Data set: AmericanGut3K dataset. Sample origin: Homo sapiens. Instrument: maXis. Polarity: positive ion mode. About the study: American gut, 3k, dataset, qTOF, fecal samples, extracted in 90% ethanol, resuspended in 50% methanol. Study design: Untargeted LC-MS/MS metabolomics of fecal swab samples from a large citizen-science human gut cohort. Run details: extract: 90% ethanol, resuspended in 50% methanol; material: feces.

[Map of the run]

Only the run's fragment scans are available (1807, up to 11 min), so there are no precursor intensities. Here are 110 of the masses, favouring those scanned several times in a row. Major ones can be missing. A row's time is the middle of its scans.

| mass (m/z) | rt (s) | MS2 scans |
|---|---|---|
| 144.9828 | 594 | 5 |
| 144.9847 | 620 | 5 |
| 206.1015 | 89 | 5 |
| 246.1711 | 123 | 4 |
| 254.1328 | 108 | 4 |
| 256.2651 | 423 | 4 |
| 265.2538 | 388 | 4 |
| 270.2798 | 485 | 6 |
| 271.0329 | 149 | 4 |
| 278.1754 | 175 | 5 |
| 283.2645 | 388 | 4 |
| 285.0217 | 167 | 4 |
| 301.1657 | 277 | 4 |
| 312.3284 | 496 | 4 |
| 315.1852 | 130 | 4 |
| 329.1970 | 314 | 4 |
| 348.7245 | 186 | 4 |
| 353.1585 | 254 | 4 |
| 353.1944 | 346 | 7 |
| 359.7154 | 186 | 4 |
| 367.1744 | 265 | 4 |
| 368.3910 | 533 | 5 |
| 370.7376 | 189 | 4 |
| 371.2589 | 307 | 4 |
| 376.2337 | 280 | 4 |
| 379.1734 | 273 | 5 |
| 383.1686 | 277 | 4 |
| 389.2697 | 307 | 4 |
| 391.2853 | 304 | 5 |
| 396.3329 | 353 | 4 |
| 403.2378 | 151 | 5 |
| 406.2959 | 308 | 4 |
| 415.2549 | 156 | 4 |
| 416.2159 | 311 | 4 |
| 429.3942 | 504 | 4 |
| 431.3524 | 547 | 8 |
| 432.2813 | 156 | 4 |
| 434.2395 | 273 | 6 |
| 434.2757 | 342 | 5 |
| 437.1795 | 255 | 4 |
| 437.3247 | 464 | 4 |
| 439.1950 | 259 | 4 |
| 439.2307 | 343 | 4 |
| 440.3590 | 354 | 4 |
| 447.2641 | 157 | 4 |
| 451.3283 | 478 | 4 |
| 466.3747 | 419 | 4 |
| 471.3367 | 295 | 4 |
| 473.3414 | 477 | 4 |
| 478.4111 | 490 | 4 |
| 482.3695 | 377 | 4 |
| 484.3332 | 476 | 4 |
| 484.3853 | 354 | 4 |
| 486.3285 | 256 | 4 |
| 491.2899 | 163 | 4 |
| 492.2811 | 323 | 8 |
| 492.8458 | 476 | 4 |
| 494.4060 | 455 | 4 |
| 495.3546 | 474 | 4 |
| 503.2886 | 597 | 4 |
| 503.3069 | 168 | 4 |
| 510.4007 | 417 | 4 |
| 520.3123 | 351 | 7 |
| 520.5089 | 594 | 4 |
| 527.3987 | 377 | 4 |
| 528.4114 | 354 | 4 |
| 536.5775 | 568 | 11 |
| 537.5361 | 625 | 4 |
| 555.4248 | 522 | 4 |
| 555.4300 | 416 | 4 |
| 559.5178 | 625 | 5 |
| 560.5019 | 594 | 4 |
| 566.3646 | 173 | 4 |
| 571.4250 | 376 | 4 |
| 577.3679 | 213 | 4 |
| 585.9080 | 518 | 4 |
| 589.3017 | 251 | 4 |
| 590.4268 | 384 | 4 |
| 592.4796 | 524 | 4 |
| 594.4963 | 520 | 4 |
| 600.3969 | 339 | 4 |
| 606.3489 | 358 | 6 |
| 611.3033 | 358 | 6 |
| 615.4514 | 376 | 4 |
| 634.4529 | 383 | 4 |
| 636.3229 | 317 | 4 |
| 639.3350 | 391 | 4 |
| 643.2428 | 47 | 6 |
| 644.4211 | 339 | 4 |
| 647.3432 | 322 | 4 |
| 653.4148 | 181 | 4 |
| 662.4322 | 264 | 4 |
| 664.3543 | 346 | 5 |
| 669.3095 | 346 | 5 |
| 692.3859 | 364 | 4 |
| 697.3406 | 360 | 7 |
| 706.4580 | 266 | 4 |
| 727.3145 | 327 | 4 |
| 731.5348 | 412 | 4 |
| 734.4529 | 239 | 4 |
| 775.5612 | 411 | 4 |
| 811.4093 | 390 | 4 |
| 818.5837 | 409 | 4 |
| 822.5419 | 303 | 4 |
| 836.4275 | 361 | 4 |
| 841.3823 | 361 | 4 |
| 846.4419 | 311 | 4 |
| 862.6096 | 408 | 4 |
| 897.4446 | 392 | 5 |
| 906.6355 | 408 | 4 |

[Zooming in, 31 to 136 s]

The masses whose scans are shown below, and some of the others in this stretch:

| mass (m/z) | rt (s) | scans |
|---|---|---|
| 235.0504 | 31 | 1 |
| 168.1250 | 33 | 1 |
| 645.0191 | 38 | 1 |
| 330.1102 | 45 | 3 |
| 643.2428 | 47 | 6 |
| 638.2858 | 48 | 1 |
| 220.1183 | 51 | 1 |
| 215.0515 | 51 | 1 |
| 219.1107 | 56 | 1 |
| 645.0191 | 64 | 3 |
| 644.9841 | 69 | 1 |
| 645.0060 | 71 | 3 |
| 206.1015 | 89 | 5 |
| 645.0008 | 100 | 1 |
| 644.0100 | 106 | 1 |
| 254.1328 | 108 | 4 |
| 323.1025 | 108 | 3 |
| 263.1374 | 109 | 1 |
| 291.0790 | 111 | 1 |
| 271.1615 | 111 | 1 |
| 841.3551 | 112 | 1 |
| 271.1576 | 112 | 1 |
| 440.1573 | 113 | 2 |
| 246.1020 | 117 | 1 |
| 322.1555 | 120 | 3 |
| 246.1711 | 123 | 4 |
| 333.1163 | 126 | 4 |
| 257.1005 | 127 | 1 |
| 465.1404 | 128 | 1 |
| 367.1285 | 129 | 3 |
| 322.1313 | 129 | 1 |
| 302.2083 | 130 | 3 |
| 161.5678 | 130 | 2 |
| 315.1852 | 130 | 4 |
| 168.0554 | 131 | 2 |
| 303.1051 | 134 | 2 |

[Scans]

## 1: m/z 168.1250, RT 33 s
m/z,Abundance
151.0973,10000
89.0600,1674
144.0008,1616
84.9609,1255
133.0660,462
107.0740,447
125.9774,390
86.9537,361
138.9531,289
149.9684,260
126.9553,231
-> Losses from the precursor: NH3 to 151.0973.

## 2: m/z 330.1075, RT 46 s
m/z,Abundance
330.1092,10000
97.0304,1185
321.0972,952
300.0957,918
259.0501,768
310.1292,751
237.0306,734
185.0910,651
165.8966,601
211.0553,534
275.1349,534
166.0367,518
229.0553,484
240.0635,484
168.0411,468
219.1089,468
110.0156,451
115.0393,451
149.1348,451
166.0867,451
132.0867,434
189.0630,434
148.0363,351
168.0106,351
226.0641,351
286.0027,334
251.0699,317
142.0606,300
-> Losses from the precursor: CH2O to 300.0957. Low-mass fragments fit 166.0867 C9H12NO2+, 115.0393 C5H7O3+.

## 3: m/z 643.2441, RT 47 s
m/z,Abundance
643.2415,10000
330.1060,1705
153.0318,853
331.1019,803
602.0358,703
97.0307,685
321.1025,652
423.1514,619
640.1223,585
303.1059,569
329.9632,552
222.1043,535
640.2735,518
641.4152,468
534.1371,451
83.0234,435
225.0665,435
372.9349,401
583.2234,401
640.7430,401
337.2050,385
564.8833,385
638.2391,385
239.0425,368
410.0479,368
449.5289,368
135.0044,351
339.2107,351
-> Losses from the precursor: C2H4O2 to 583.2234. Low-mass fragments fit 83.0234 C3H3N2O+.

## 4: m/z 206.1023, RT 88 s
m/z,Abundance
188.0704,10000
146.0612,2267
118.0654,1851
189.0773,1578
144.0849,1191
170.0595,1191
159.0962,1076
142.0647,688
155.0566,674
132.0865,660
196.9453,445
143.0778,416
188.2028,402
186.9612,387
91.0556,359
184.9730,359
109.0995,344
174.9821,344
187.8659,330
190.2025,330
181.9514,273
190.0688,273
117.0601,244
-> Unassigned.

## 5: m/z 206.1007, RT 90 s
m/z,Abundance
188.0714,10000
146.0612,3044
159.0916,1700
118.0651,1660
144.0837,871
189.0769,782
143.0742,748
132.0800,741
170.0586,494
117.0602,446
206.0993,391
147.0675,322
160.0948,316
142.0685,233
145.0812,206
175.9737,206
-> Low-mass fragments fit 132.0800 C9H10N+, 118.0651 C8H8N+.

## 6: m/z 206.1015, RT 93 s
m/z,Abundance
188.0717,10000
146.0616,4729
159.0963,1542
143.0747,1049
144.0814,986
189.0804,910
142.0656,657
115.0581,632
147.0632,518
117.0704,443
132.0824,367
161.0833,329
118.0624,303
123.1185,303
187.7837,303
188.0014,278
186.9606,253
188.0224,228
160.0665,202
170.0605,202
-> Low-mass fragments fit 144.0814 C10H10N+.

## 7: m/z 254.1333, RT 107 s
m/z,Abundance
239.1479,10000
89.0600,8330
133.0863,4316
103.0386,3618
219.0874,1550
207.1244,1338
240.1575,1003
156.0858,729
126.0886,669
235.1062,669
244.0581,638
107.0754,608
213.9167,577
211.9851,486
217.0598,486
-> Low-mass fragments fit 103.0386 C4H7O3+, 89.0600 C4H9O2+. Often a marker: 89.0600 (polyethylene glycol unit); isomers are possible.

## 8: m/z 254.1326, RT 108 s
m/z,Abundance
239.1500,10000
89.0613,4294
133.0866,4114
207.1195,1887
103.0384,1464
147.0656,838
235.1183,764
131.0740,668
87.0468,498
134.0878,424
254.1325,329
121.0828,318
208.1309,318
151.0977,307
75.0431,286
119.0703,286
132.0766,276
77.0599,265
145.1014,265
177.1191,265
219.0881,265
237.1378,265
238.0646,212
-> Low-mass fragments fit 103.0384 C4H7O3+.

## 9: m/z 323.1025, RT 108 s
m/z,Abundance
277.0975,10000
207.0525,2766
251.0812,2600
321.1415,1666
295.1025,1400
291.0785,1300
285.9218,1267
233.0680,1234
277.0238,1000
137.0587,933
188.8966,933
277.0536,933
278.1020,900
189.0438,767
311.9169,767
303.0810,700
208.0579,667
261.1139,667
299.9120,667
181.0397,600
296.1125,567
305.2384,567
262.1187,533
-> Likely formula C18H14N2O4 ([M+H]+, ion C18H15N2O4+). A better scan would help confirm this. Estimated probability 0.77.
Peak formulas, by exact mass:
137.0587: C8H9O2+
207.0525: C10H9NO4+•
233.0680: C12H11NO4+•
251.0812: C15H11N2O2+ loss of C3H4O2
277.0975: C17H13N2O2+ loss of CH2O2

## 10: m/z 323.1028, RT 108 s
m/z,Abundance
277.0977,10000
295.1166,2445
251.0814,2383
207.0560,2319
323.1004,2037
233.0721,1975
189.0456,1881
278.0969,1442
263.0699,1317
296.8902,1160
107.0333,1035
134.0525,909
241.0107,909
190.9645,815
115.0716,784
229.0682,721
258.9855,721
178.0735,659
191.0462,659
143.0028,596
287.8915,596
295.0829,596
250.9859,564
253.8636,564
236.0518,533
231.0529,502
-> Likely formula C18H14N2O4 ([M+H]+, ion C18H15N2O4+). Estimated probability 0.80.
Peak formulas, by exact mass:
107.0333: C3H7O4+
207.0560: C13H7N2O+
251.0814: C15H11N2O2+ loss of C3H4O2
263.0699: C17H11O3+ loss of CH4N2O
277.0977: C17H13N2O2+ loss of CH2O2
323.1004: C18H15N2O4+ (precursor)

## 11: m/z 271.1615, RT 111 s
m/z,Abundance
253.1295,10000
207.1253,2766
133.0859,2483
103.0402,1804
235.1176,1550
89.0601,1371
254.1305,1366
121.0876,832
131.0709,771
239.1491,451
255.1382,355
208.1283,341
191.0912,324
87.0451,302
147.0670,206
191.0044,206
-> Low-mass fragments fit 131.0709 C6H11O3+, 89.0601 C4H9O2+.

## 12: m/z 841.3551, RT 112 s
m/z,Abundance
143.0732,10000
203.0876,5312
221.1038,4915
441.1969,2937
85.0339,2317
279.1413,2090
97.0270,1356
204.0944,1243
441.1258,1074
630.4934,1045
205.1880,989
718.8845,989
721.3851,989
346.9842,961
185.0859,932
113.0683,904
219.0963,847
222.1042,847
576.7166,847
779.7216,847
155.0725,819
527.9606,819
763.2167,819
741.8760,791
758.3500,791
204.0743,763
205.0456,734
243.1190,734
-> Tentative composition C33H61O24+. A better scan would help confirm this. Some main peaks are unassigned, so the spectrum may be mixed.

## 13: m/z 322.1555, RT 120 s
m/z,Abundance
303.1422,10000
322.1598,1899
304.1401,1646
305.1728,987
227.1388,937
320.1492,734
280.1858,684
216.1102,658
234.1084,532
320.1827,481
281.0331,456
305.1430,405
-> Tentative composition C19H20N3O2+. A better scan would help confirm this.

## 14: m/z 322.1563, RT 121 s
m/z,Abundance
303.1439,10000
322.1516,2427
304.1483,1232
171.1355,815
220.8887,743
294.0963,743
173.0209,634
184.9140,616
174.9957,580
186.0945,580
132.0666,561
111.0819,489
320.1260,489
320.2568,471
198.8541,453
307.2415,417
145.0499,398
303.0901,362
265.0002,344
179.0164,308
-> Tentative composition C19H20N3O2+. A better scan would help confirm this.

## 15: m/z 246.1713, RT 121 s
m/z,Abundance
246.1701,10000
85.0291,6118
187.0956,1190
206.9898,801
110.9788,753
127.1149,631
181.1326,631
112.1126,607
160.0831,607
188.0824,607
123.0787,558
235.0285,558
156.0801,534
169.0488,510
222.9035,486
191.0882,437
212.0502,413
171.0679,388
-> Tentative composition C12H24NO4+. A better scan would help confirm this. Estimated probability 0.86.
Peak formulas, by exact mass:
85.0291: C4H5O2+
112.1126: C7H14N+
187.0956: C9H15O4+ loss of C3H9N
246.1701: C12H24NO4+ (precursor)

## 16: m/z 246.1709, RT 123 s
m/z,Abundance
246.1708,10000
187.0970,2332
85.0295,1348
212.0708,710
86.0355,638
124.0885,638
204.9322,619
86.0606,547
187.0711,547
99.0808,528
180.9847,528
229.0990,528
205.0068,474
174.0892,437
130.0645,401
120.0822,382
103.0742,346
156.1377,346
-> Tentative composition C12H24NO4+. Estimated probability 0.73.
Peak formulas, by exact mass:
86.0606: C4H8NO+
99.0808: C6H11O+
103.0742: C5H11O2+
130.0645: C9H8N+
156.1377: C9H18NO+ loss of C3H6O3
187.0970: C9H15O4+ loss of C3H9N
246.1708: C12H24NO4+ (precursor)

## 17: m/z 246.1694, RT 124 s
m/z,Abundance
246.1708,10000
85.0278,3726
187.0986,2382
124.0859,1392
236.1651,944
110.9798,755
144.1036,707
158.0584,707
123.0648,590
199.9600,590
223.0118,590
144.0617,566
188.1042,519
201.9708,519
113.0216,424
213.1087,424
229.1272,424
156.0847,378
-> The ion is C12H24NO4+.

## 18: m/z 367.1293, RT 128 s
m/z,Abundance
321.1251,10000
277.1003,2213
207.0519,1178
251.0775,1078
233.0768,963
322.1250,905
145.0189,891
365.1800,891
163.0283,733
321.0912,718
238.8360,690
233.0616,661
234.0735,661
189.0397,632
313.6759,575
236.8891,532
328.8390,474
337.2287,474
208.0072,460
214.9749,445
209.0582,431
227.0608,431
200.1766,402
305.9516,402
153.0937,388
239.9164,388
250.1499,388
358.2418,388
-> Tentative composition C20H19N2O5+. A better scan would help confirm this.

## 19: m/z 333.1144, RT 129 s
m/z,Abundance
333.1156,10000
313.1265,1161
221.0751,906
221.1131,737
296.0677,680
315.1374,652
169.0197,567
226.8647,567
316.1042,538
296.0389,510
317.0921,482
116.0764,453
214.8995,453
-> Tentative composition C12H22NaO9+. A better scan would help confirm this.

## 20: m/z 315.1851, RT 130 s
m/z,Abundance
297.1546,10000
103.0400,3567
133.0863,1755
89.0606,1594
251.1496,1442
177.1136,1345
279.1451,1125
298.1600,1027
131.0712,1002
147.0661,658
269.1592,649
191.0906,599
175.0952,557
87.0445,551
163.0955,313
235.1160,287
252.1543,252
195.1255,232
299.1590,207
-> Reads as magnesium adduct ion (MgC15H31O3S+). Estimated probability 0.50.

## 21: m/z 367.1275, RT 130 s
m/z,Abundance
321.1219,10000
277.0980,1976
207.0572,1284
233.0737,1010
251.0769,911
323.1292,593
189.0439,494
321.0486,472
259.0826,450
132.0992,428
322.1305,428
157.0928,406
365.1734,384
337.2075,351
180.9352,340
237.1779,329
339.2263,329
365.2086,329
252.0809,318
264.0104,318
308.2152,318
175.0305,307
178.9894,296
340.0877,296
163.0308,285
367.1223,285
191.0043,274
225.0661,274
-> Tentative composition C20H19N2O5+. A better scan would help confirm this. Estimated probability 0.81.
Peak formulas, by exact mass:
277.0980: C17H13N2O2+ loss of C3H6O3
321.1219: C19H17N2O3+ loss of CH2O2

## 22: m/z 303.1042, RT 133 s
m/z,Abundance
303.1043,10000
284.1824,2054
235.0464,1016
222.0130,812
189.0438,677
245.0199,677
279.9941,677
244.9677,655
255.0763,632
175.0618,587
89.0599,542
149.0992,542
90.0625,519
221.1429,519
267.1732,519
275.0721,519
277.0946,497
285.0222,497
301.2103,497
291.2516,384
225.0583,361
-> Losses from the precursor: C2H4 to 275.0721, C6H6 to 225.0583. Low-mass fragments fit 89.0599 C4H9O2+. Often a marker: 89.0599 (polyethylene glycol unit); isomers are possible.

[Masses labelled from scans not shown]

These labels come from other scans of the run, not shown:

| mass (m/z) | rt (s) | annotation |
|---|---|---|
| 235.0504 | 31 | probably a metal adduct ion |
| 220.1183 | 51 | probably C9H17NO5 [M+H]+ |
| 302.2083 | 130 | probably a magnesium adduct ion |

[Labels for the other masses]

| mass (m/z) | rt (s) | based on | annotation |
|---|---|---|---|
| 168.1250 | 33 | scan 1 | no label |
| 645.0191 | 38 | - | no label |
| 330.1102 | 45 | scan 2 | no label |
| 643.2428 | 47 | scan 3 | no label |
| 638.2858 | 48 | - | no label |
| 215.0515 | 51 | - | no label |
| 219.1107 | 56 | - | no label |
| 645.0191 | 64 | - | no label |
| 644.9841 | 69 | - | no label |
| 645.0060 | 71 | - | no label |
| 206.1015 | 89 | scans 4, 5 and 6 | no label |
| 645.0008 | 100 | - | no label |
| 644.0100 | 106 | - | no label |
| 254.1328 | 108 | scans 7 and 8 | no label |
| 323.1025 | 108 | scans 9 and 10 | probably C18H14N2O4 [M+H]+ |
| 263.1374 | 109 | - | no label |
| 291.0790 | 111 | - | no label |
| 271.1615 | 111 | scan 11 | no label |
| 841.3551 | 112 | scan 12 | tentatively C33H61O24+ (the spectrum may be mixed) |
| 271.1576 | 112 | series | likely a PEG-type polymer or detergent, one of a series 44.026 Da apart in neutral mass |
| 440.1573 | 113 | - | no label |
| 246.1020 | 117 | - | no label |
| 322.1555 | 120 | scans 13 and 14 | tentatively C19H20N3O2+ |
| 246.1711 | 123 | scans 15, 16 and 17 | tentatively C12H24NO4+ |
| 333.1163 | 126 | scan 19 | tentatively C12H22NaO9+ |
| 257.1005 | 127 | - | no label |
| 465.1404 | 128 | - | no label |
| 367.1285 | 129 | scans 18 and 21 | tentatively C20H19N2O5+ |
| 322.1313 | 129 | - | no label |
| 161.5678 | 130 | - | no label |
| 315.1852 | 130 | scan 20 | probably a magnesium adduct ion, in a PEG-type series, so probably a contaminant |
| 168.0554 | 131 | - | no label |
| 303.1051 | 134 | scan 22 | no label |